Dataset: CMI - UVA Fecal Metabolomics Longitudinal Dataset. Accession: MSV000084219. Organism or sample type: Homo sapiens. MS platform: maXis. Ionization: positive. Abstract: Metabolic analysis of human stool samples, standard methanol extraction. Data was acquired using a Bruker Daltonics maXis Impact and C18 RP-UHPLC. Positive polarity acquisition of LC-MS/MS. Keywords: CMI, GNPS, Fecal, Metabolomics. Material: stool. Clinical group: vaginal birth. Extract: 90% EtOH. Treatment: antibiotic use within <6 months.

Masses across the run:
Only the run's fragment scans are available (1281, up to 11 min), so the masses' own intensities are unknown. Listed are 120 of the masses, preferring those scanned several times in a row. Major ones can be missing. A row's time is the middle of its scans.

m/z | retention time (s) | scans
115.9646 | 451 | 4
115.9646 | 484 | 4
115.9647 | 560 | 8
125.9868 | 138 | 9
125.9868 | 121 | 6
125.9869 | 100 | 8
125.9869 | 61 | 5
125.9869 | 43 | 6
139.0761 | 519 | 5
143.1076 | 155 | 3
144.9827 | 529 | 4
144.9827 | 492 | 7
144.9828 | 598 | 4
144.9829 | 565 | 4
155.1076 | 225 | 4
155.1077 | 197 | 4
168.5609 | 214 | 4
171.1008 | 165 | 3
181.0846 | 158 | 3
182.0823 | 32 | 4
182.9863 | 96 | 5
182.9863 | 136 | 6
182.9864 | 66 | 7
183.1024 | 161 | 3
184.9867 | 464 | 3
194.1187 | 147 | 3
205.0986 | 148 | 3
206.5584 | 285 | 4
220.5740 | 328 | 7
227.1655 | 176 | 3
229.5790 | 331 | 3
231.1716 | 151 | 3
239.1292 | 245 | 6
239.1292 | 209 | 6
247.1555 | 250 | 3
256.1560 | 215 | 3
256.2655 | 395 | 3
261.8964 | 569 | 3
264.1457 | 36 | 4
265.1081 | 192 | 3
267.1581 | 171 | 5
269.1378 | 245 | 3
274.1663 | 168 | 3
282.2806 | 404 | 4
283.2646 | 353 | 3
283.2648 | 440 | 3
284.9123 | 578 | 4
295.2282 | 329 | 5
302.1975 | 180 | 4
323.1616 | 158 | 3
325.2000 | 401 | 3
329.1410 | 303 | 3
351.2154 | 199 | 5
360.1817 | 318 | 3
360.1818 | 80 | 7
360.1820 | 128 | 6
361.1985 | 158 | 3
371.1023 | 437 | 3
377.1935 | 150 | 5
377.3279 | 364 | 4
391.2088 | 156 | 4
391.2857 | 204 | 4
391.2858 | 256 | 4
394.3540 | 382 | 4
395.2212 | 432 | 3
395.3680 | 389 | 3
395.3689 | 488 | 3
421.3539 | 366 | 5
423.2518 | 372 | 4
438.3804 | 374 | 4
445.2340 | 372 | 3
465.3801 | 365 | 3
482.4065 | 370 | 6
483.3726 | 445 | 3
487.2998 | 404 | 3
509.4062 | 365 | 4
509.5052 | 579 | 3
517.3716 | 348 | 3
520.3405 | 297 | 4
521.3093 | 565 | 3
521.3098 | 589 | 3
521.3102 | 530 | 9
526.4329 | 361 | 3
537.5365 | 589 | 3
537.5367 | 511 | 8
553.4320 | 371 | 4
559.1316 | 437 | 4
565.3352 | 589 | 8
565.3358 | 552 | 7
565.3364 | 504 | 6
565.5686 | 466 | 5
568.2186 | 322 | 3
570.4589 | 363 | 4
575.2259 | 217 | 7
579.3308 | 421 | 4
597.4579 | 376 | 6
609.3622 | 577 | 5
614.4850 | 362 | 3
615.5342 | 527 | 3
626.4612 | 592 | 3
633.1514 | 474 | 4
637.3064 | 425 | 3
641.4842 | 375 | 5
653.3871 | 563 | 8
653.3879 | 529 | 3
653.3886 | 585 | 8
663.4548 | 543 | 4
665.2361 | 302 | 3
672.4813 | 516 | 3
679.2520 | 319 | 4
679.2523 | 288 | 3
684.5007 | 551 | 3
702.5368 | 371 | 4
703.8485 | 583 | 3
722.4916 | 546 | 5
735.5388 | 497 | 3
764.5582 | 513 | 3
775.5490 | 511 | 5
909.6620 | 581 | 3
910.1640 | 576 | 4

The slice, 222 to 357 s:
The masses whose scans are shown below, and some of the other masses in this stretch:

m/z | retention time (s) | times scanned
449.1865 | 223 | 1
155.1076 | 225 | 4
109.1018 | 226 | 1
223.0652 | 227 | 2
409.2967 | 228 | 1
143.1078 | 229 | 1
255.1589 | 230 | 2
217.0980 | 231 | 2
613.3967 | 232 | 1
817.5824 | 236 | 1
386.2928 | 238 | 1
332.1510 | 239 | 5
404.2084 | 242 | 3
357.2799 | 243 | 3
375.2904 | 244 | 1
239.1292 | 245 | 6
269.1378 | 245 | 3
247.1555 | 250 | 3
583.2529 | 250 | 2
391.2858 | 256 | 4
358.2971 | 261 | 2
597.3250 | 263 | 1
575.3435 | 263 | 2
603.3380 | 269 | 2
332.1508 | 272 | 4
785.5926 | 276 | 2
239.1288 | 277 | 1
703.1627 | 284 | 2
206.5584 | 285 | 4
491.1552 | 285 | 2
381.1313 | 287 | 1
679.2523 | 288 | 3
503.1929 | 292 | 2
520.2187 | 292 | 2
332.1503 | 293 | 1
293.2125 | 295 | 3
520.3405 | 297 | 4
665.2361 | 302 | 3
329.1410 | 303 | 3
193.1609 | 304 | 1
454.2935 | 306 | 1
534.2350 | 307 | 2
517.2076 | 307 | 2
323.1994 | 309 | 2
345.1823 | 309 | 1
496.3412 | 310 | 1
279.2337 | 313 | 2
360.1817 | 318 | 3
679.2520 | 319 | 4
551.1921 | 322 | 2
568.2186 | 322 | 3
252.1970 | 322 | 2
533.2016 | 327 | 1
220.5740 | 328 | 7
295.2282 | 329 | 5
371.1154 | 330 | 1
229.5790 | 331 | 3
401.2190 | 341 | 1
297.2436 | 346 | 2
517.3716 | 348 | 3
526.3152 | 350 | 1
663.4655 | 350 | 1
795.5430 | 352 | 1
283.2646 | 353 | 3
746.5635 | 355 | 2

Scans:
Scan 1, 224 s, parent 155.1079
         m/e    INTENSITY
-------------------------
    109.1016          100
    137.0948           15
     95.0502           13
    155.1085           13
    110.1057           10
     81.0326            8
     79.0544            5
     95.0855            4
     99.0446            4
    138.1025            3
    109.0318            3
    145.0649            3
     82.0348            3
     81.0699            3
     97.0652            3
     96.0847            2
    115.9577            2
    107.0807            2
Likely formula C9H14O2 ([M+H]+, ion C9H15O2+).
Ranked candidates for C9H14O2 [M+H]+: 0.43 2-nonen-4-olide, CCCCCC1C=CC(=O)O1; 0.05 2-butan-2-yl-2,3-dihydropyran-6-one, CCC(C)C1CC=CC(=O)O1; 0.03 2-butyl-3-methyl-2H-furan-5-one, CCCCC1OC(=O)C=C1C; 0.49 not listed
Assigned peaks: 79.0544 C6H7+ (loss of C3H8O2); 95.0502 C6H7O+ (loss of C3H8O); 95.0855 C7H11+ (loss of C2H4O2); 99.0446 C5H7O2+ (loss of C4H8); 109.1016 C8H13+ (loss of CH2O2); 155.1085 precursor

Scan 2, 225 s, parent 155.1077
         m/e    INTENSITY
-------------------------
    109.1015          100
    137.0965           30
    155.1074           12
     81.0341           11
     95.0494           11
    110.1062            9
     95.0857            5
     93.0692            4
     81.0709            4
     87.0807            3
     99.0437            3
Likely formula C9H14O2 ([M+H]+, ion C9H15O2+).
Ranked candidates for C9H14O2 [M+H]+: 0.43 2-nonen-4-olide, CCCCCC1C=CC(=O)O1; 0.05 2-butan-2-yl-2,3-dihydropyran-6-one, CCC(C)C1CC=CC(=O)O1; 0.03 2-butyl-3-methyl-2H-furan-5-one, CCCCC1OC(=O)C=C1C; 0.49 not listed
Assigned peaks: 81.0341 C5H5O+ (loss of C4H10O); 95.0494 C6H7O+ (loss of C3H8O); 95.0857 C7H11+ (loss of C2H4O2); 109.1015 C8H13+ (loss of CH2O2); 137.0965 C9H13O+ (loss of H2O); 155.1074 precursor

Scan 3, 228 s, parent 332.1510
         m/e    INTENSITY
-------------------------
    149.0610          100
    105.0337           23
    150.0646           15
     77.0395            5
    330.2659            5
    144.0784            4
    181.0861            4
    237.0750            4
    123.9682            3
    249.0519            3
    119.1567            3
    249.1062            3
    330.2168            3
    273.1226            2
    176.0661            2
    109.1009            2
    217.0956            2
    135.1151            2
Diethylene glycol dibenzoate, O=C(OCCOCCOC(=O)c1ccccc1)c1ccccc1; C18H18O5, [M+NH4]+. No standard was run. Class: Benzene and substituted derivatives.
Ranked candidates for C18H18O5 [M+NH4]+: 0.92 Diethylene glycol dibenzoate, O=C(OCCOCCOC(=O)c1ccccc1)c1ccccc1; 0.08 not listed
Assigned peaks: 77.0395 C6H5+ phenyl; 105.0337 C7H5O+ benzoyl; 149.0610 C9H9O2+ (*CCOC(=O)c1ccccc1)

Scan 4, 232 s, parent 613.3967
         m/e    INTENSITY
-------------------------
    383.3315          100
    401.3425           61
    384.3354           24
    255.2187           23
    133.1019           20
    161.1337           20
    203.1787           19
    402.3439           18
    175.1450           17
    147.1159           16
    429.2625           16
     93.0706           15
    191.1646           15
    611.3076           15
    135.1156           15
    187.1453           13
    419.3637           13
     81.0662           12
Ion formula C33H57O10+; adduct and structure open. Class: Steroids and steroid derivatives.
Assigned peaks: 93.0706 C7H9+; 133.1019 C10H13+; 161.1337 C12H17+; 191.1646 C10H23O3+; 383.3315 C27H43O+; 401.3425 C27H45O2+

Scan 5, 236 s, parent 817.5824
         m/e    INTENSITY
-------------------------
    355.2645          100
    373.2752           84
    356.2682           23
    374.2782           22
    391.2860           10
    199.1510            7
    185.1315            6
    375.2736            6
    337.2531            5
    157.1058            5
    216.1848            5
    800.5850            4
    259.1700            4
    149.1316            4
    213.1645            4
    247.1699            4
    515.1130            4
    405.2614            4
Ion formula C48H81O10+; adduct and structure open. Class: Steroids and steroid derivatives.
Assigned peaks: 259.1700 C17H23O2+; 337.2531 C24H33O+; 355.2645 C24H35O2+; 373.2752 C24H37O3+; 375.2736 C20H39O6+; 391.2860 C24H39O4+

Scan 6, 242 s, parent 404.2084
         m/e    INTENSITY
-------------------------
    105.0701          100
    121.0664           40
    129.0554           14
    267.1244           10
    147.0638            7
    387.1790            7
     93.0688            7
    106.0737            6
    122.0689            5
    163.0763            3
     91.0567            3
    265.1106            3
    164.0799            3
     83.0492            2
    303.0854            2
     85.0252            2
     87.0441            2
Likely formula C22H26O6 ([M+NH4]+, ion C22H30NO6+).
Ranked candidates for C22H26O6 [M+NH4]+: 0.47 Cc1ccc(C2OC3COC(c4ccc(C)cc4)OC3C(C(O)CO)O2)cc1; 0.09 Cc1ccc(C2OCC(C(O)C(O)C3COC(c4ccc(C)cc4)O3)O2)cc1; 0.04 Cc1ccccc1C1OC2COC(c3ccccc3C)OC2C(C(O)CO)O1; 0.03 Cc1ccc(C2OCC(C3OC(c4ccc(C)cc4)OC3C(O)CO)O2)cc1; 0.37 not listed
Assigned peaks: 105.0701 C8H9+; 121.0664 C8H9O+; 129.0554 C6H9O3+; 267.1244 C14H19O5+

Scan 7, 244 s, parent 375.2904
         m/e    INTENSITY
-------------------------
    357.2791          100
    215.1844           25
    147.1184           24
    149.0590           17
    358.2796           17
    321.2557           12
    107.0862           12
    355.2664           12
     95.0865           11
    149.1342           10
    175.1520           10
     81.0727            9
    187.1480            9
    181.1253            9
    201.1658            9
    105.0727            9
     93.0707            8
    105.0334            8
Ion formula C24H39O3+; adduct and structure open. Class: Steroids and steroid derivatives.
Assigned peaks: 93.0707 C7H9+; 95.0865 C7H11+; 105.0334 C7H5O+; 107.0862 C8H11+; 147.1184 C11H15+; 149.1342 C11H17+; 187.1480 C14H19+; 201.1658 C15H21+; 357.2791 C24H37O2+ (loss of H2O)

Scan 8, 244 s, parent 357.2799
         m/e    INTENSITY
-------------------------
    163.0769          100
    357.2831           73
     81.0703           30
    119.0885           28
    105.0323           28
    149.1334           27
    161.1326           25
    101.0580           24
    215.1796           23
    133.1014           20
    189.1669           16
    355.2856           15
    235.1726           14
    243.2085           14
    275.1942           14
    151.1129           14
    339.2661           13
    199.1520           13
Ion formula C24H37O2+; adduct and structure open.
Assigned peaks: 81.0703 C6H9+; 133.1014 C10H13+; 149.1334 C11H17+; 151.1129 C10H15O+; 161.1326 C12H17+; 163.0769 C10H11O2+; 215.1796 C16H23+; 357.2831 precursor

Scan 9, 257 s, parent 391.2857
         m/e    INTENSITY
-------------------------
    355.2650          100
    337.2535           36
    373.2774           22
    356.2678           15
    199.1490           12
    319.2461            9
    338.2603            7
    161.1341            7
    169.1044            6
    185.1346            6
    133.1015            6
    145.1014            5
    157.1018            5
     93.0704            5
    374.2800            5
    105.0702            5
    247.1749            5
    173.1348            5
Ion formula C24H39O4+; adduct and structure open. Class: Steroids and steroid derivatives.
Assigned peaks: 93.0704 C7H9+; 105.0702 C8H9+; 133.1015 C10H13+; 145.1014 C11H13+; 157.1018 C12H13+; 161.1341 C12H17+; 185.1346 C14H17+; 199.1490 C15H19+; 337.2535 C24H33O+ (loss of 3 H2O); 355.2650 C24H35O2+ (loss of 2 H2O); 373.2774 C24H37O3+ (loss of H2O)

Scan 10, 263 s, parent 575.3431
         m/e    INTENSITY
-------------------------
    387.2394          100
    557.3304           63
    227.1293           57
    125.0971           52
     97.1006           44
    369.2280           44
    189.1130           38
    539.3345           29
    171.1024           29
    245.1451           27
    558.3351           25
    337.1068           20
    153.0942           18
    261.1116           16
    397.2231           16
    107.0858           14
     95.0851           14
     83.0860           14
Likely formula C29H50O11 ([M+H]+, ion C29H51O11+). Class: Glycerolipids.
Assigned peaks: 83.0860 C6H11+; 95.0851 C7H11+; 97.1006 C7H13+; 107.0858 C8H11+; 125.0971 C8H13O+; 171.1024 C9H15O3+; 189.1130 C9H17O4+; 227.1293 C12H19O4+; 369.2280 C20H33O6+; 387.2394 C20H35O7+; 397.2231 C21H33O7+

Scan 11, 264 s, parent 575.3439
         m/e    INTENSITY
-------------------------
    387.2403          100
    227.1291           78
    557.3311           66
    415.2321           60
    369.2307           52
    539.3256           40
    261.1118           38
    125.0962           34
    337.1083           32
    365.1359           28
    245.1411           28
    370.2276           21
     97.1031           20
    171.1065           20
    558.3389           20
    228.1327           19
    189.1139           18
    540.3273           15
Likely formula C29H50O11 ([M+H]+, ion C29H51O11+). Class: Glycerolipids.
Assigned peaks: 125.0962 C8H13O+; 189.1139 C9H17O4+; 227.1291 C12H19O4+; 245.1411 C12H21O5+; 261.1118 C15H17O4+; 369.2307 C20H33O6+; 387.2403 C20H35O7+; 415.2321 C21H35O8+; 539.3256 C29H47O9+ (loss of 2 H2O); 557.3311 C29H49O10+ (loss of H2O); 558.3389 C29H50O10+•

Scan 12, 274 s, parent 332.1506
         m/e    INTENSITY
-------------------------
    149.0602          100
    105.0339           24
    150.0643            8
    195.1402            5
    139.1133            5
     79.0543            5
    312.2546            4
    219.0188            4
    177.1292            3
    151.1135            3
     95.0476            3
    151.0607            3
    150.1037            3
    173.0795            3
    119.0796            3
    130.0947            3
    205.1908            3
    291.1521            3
Diethylene glycol dibenzoate, O=C(OCCOCCOC(=O)c1ccccc1)c1ccccc1; C18H18O5, [M+NH4]+. No standard was run. Class: Benzene and substituted derivatives.
Ranked candidates for C18H18O5 [M+NH4]+: 0.91 Diethylene glycol dibenzoate, O=C(OCCOCCOC(=O)c1ccccc1)c1ccccc1; 0.09 not listed
Assigned peaks: 79.0543 C6H7+ (*c1ccccc1); 105.0339 C7H5O+ benzoyl; 139.1133 C9H15O+; 149.0602 C9H9O2+ (*CCOC(=O)c1ccccc1); 195.1402 C12H19O2+

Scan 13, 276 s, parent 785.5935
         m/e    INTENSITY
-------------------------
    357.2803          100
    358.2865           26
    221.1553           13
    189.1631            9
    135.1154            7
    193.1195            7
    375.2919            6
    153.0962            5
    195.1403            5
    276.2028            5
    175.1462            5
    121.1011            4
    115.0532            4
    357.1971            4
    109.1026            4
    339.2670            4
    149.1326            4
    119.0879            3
Ion formula C48H81O8+; adduct and structure open.
Assigned peaks: 121.1011 C9H13+; 221.1553 C14H21O2+; 357.2803 C24H37O2+; 375.2919 C24H39O3+

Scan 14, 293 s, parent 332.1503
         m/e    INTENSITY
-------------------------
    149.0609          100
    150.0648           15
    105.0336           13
Diethylene glycol dibenzoate, O=C(OCCOCCOC(=O)c1ccccc1)c1ccccc1; C18H18O5, [M+NH4]+. No standard was run. Class: Benzene and substituted derivatives.
Ranked candidates for C18H18O5 [M+NH4]+: 0.97 Diethylene glycol dibenzoate, O=C(OCCOCCOC(=O)c1ccccc1)c1ccccc1; 0.03 not listed
Assigned peaks: 105.0336 C7H5O+ benzoyl; 149.0609 C9H9O2+ (*CCOC(=O)c1ccccc1)

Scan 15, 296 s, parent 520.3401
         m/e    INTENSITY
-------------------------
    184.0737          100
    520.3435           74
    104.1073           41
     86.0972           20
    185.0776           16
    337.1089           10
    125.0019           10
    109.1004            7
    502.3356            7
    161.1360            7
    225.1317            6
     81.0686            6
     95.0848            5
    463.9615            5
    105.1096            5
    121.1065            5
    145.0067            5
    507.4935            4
Lipid: LPC 18:2 (C26H50NO7P, [M+H]+). Double-bond position and branching are not determined.
Assigned peaks: 86.0972 C5H12N+; 104.1073 C5H14NO+; 184.0737 C5H15NO4P+; 520.3435 precursor

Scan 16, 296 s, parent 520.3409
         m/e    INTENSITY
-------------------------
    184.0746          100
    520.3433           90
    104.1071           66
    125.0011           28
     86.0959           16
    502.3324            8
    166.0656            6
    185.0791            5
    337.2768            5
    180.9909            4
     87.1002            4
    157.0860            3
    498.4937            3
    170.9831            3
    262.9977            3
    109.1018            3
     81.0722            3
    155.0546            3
[M+H]+ of LPC 18:2, C26H50NO7P (rule-based lipid annotation).
Assigned peaks: 86.0959 C5H12N+; 104.1071 C5H14NO+; 125.0011 C2H6O4P+; 166.0656 C12H8N+; 184.0746 C5H15NO4P+; 337.2768 C21H37O3+; 502.3324 C26H49NO6P+ (loss of H2O); 520.3433 precursor

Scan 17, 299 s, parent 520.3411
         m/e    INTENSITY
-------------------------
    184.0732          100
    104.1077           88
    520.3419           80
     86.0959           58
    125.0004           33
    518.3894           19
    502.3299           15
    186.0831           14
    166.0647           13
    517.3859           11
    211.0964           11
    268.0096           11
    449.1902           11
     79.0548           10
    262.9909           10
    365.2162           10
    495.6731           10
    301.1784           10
lysophosphatidylcholine; LPC 18:2; C26H50NO7P; [M+H]+.
Assigned peaks: 79.0548 C6H7+; 86.0959 C5H12N+; 104.1077 C5H14NO+; 125.0004 C2H6O4P+; 166.0647 C5H13NO3P+; 184.0732 C5H15NO4P+; 211.0964 C11H15O4+; 301.1784 C12H30O6P+; 502.3299 C26H49NO6P+ (loss of H2O); 520.3419 precursor

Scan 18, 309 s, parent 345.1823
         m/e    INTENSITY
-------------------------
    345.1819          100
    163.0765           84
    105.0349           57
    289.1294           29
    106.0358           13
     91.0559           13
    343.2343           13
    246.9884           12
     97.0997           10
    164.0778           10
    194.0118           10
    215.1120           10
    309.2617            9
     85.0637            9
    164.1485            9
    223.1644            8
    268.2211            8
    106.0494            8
Best ion formula, uncertain: C19H25N2O4+.

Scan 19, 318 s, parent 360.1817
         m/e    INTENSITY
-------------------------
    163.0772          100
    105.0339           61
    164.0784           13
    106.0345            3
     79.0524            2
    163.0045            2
Ion formula C20H26NO5+; adduct and structure open. This ion alone may not settle the call.
Assigned peaks: 105.0339 C7H5O+; 163.0772 C10H11O2+

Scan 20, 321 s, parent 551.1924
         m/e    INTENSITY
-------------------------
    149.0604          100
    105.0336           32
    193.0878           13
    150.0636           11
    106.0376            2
Ion formula C30H31O10+; adduct and structure open. Class: Benzene and substituted derivatives.
Assigned peaks: 105.0336 C7H5O+; 149.0604 C9H9O2+; 193.0878 C11H13O3+

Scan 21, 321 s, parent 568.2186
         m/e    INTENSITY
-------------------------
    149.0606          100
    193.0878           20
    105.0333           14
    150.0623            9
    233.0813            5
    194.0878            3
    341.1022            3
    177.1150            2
Likely formula C30H30O10 ([M+NH4]+, ion C30H34NO10+).
Ranked candidates for C30H30O10 [M+NH4]+: 0.19 O=C(OCCOCCOC(=O)c1ccccc1C(=O)OCCOCCOC(=O)c1ccccc1)c1ccccc1 (in silico); 0.81 not listed
Assigned peaks: 105.0333 C7H5O+; 149.0606 C9H9O2+; 193.0878 C11H13O3+; 233.0813 C13H13O4+

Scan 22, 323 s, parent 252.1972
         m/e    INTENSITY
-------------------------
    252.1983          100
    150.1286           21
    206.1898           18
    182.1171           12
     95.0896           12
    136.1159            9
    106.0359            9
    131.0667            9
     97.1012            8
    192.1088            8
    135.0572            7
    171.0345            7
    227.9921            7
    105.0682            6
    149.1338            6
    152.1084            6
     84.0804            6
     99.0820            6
Best ion formula, uncertain: C15H26NO2+.

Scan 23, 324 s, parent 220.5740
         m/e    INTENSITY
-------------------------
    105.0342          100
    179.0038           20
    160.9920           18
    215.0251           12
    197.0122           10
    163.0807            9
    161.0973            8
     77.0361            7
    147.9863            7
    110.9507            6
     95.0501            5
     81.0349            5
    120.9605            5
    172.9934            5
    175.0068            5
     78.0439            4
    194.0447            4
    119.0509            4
No annotation.

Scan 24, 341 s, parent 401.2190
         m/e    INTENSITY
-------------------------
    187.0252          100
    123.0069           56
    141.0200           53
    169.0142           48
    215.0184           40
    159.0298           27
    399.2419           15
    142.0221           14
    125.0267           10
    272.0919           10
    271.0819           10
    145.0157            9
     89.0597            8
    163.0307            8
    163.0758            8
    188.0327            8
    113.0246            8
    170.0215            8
Likely formula C20H32O8 ([M+H]+, ion C20H33O8+). Class: Carboxylic acids and derivatives.
Assigned peaks: 89.0597 C4H9O2+; 113.0246 C5H5O3+; 159.0298 C6H7O5+; 163.0758 C10H11O2+; 169.0142 C7H5O5+; 187.0252 C7H7O6+; 215.0184 C8H7O7+; 271.0819 C12H15O7+; 272.0919 C12H16O7+•

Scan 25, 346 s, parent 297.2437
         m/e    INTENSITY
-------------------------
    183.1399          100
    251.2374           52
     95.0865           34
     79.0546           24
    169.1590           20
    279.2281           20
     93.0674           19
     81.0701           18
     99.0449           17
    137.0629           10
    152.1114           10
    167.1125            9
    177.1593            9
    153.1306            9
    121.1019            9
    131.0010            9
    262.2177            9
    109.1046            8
Ion formula C18H33O3+; adduct and structure open.
Assigned peaks: 79.0546 C6H7+; 81.0701 C6H9+; 95.0865 C7H11+; 99.0449 C5H7O2+; 121.1019 C9H13+; 169.1590 C11H21O+; 183.1399 C11H19O2+; 251.2374 C17H31O+ (loss of CH2O2)

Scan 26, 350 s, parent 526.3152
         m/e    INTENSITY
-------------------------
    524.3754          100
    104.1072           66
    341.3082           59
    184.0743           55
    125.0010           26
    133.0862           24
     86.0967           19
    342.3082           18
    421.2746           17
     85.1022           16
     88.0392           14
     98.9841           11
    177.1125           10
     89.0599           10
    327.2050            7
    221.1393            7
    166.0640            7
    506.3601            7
Ion formula C24H49NO9P+; adduct and structure open. Class: Glycerophospholipids.
Assigned peaks: 85.1022 C6H13+; 86.0967 C5H12N+; 88.0392 C3H6NO2+; 89.0599 C4H9O2+; 98.9841 H4O4P+; 104.1072 C5H14NO+; 125.0010 C2H6O4P+; 133.0862 C6H13O3+; 166.0640 C5H13NO3P+; 177.1125 C8H17O4+; 184.0743 C5H15NO4P+; 221.1393 C10H21O5+; 341.3082 C21H41O3+; 421.2746 C21H42O6P+

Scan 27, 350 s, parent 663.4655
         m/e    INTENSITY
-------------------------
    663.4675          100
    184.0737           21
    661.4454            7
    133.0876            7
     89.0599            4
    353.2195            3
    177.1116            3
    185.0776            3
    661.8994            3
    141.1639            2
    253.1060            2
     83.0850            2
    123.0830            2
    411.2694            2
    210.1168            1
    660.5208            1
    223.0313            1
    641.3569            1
Low-mass fragments fit 141.1639 C10H21+, 133.0876 C6H13O3+, 89.0599 C4H9O2+, 83.0850 C6H11+. Commonly read as 133.0876 (polyethylene glycol unit), 89.0599 (polyethylene glycol unit), though other structures fit.

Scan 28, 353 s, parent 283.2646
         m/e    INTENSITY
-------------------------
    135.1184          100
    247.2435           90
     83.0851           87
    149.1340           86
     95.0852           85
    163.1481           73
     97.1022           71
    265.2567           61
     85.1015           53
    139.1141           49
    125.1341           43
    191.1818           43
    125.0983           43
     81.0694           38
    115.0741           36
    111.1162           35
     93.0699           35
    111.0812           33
Ion formula C18H35O2+; adduct and structure open. May be an in-source fragment.
Assigned peaks: 81.0694 C6H9+; 83.0851 C6H11+; 85.1015 C6H13+; 93.0699 C7H9+; 95.0852 C7H11+; 97.1022 C7H13+; 111.0812 C7H11O+; 125.1341 C9H17+; 135.1184 C10H15+; 149.1340 C11H17+; 247.2435 C18H31+ (loss of 2 H2O)

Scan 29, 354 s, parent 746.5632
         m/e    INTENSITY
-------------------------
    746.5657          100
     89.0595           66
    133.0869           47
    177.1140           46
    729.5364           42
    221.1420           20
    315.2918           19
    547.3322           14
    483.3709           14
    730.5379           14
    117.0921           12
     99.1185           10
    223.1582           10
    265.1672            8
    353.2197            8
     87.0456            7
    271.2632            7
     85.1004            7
Ion formula C37H80NO13+; adduct and structure open. Class: Organooxygen compounds.
Assigned peaks: 89.0595 C4H9O2+; 117.0921 C6H13O2+; 133.0869 C6H13O3+; 177.1140 C8H17O4+; 221.1420 C13H19NO2+•; 223.1582 C13H21NO2+•; 265.1672 C12H25O6+; 271.2632 C17H35O2+; 315.2918 C19H39O3+; 353.2197 C16H33O8+; 547.3322 C24H51O13+; 729.5364 C37H77O13+ (loss of NH3); 746.5657 precursor

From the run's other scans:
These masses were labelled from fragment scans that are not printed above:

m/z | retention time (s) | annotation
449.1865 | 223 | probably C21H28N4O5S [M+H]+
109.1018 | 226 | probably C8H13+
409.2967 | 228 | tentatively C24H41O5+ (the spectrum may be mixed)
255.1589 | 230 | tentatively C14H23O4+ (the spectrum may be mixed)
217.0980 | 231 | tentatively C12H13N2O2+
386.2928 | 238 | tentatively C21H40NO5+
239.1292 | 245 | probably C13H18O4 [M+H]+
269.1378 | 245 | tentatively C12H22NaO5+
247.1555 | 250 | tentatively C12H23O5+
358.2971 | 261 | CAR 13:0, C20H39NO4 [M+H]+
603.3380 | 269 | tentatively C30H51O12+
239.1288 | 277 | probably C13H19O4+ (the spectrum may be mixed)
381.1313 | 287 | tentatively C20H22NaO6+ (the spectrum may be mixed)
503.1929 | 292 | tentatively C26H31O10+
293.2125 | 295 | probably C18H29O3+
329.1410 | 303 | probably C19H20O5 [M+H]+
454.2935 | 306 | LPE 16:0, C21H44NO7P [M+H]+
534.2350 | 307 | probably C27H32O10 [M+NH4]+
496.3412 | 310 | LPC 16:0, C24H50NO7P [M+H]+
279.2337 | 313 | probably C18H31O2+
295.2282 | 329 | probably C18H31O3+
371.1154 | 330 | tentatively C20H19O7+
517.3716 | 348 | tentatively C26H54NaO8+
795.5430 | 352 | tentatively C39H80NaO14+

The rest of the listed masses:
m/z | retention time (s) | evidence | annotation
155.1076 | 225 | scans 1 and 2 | probably C9H14O2 [M+H]+
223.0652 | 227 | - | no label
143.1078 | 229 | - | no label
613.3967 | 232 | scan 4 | C33H57O10+
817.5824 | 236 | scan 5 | C48H81O10+
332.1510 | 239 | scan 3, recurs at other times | Diethylene glycol dibenzoate, C18H18O5 [M+NH4]+, usually a lab contaminant (perhaps background, or a peak's tail)
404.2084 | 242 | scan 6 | probably C22H26O6 [M+NH4]+
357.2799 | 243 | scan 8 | C24H37O2+
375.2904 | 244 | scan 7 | C24H39O3+
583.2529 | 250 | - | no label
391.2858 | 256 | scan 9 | C24H39O4+
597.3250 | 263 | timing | probably [M+Na]+ of the molecule that gives 575.3435 (C29H50O11)
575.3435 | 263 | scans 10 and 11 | probably C29H50O11 [M+H]+
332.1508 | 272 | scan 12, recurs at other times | Diethylene glycol dibenzoate, C18H18O5 [M+NH4]+, usually a lab contaminant (perhaps background, or a peak's tail)
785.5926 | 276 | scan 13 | C48H81O8+
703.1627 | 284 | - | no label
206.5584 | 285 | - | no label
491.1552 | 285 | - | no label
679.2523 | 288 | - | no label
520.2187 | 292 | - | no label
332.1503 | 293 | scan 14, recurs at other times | Diethylene glycol dibenzoate, C18H18O5 [M+NH4]+, usually a lab contaminant (perhaps background, or a peak's tail)
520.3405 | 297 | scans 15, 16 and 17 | LPC 18:2, C26H50NO7P [M+H]+
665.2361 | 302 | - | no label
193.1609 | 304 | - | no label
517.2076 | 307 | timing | probably [M+H]+ of the molecule that gives 534.2350 (C27H32O10)
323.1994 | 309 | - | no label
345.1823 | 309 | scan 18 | tentatively C19H25N2O4+
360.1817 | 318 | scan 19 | probably C20H26NO5+
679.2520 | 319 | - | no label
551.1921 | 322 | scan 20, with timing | probably [M+H]+ of the molecule that gives 568.2186 (C30H30O10)
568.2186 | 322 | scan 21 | probably C30H30O10 [M+NH4]+
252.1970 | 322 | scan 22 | tentatively C15H26NO2+
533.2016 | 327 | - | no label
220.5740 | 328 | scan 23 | no label
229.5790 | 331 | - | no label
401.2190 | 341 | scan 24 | probably C20H32O8 [M+H]+
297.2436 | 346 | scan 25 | C18H33O3+
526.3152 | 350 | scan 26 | C24H49NO9P+
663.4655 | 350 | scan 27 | no label
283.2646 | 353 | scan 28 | C18H35O2+
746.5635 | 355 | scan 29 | C37H80NO13+, in a PEG-type series, so probably a contaminant

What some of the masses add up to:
- At 263 s, 2 masses probably come from one molecule, C29H50O11: 575.3435 [M+H]+ and 597.3250 [M+Na]+.
- At 307 s, 2 masses probably come from one molecule, C27H32O10: 534.2350 [M+NH4]+ and 517.2076 [M+H]+.
- At 322 s, 2 masses probably come from one molecule, C30H30O10: 568.2186 [M+NH4]+ and 551.1921 [M+H]+.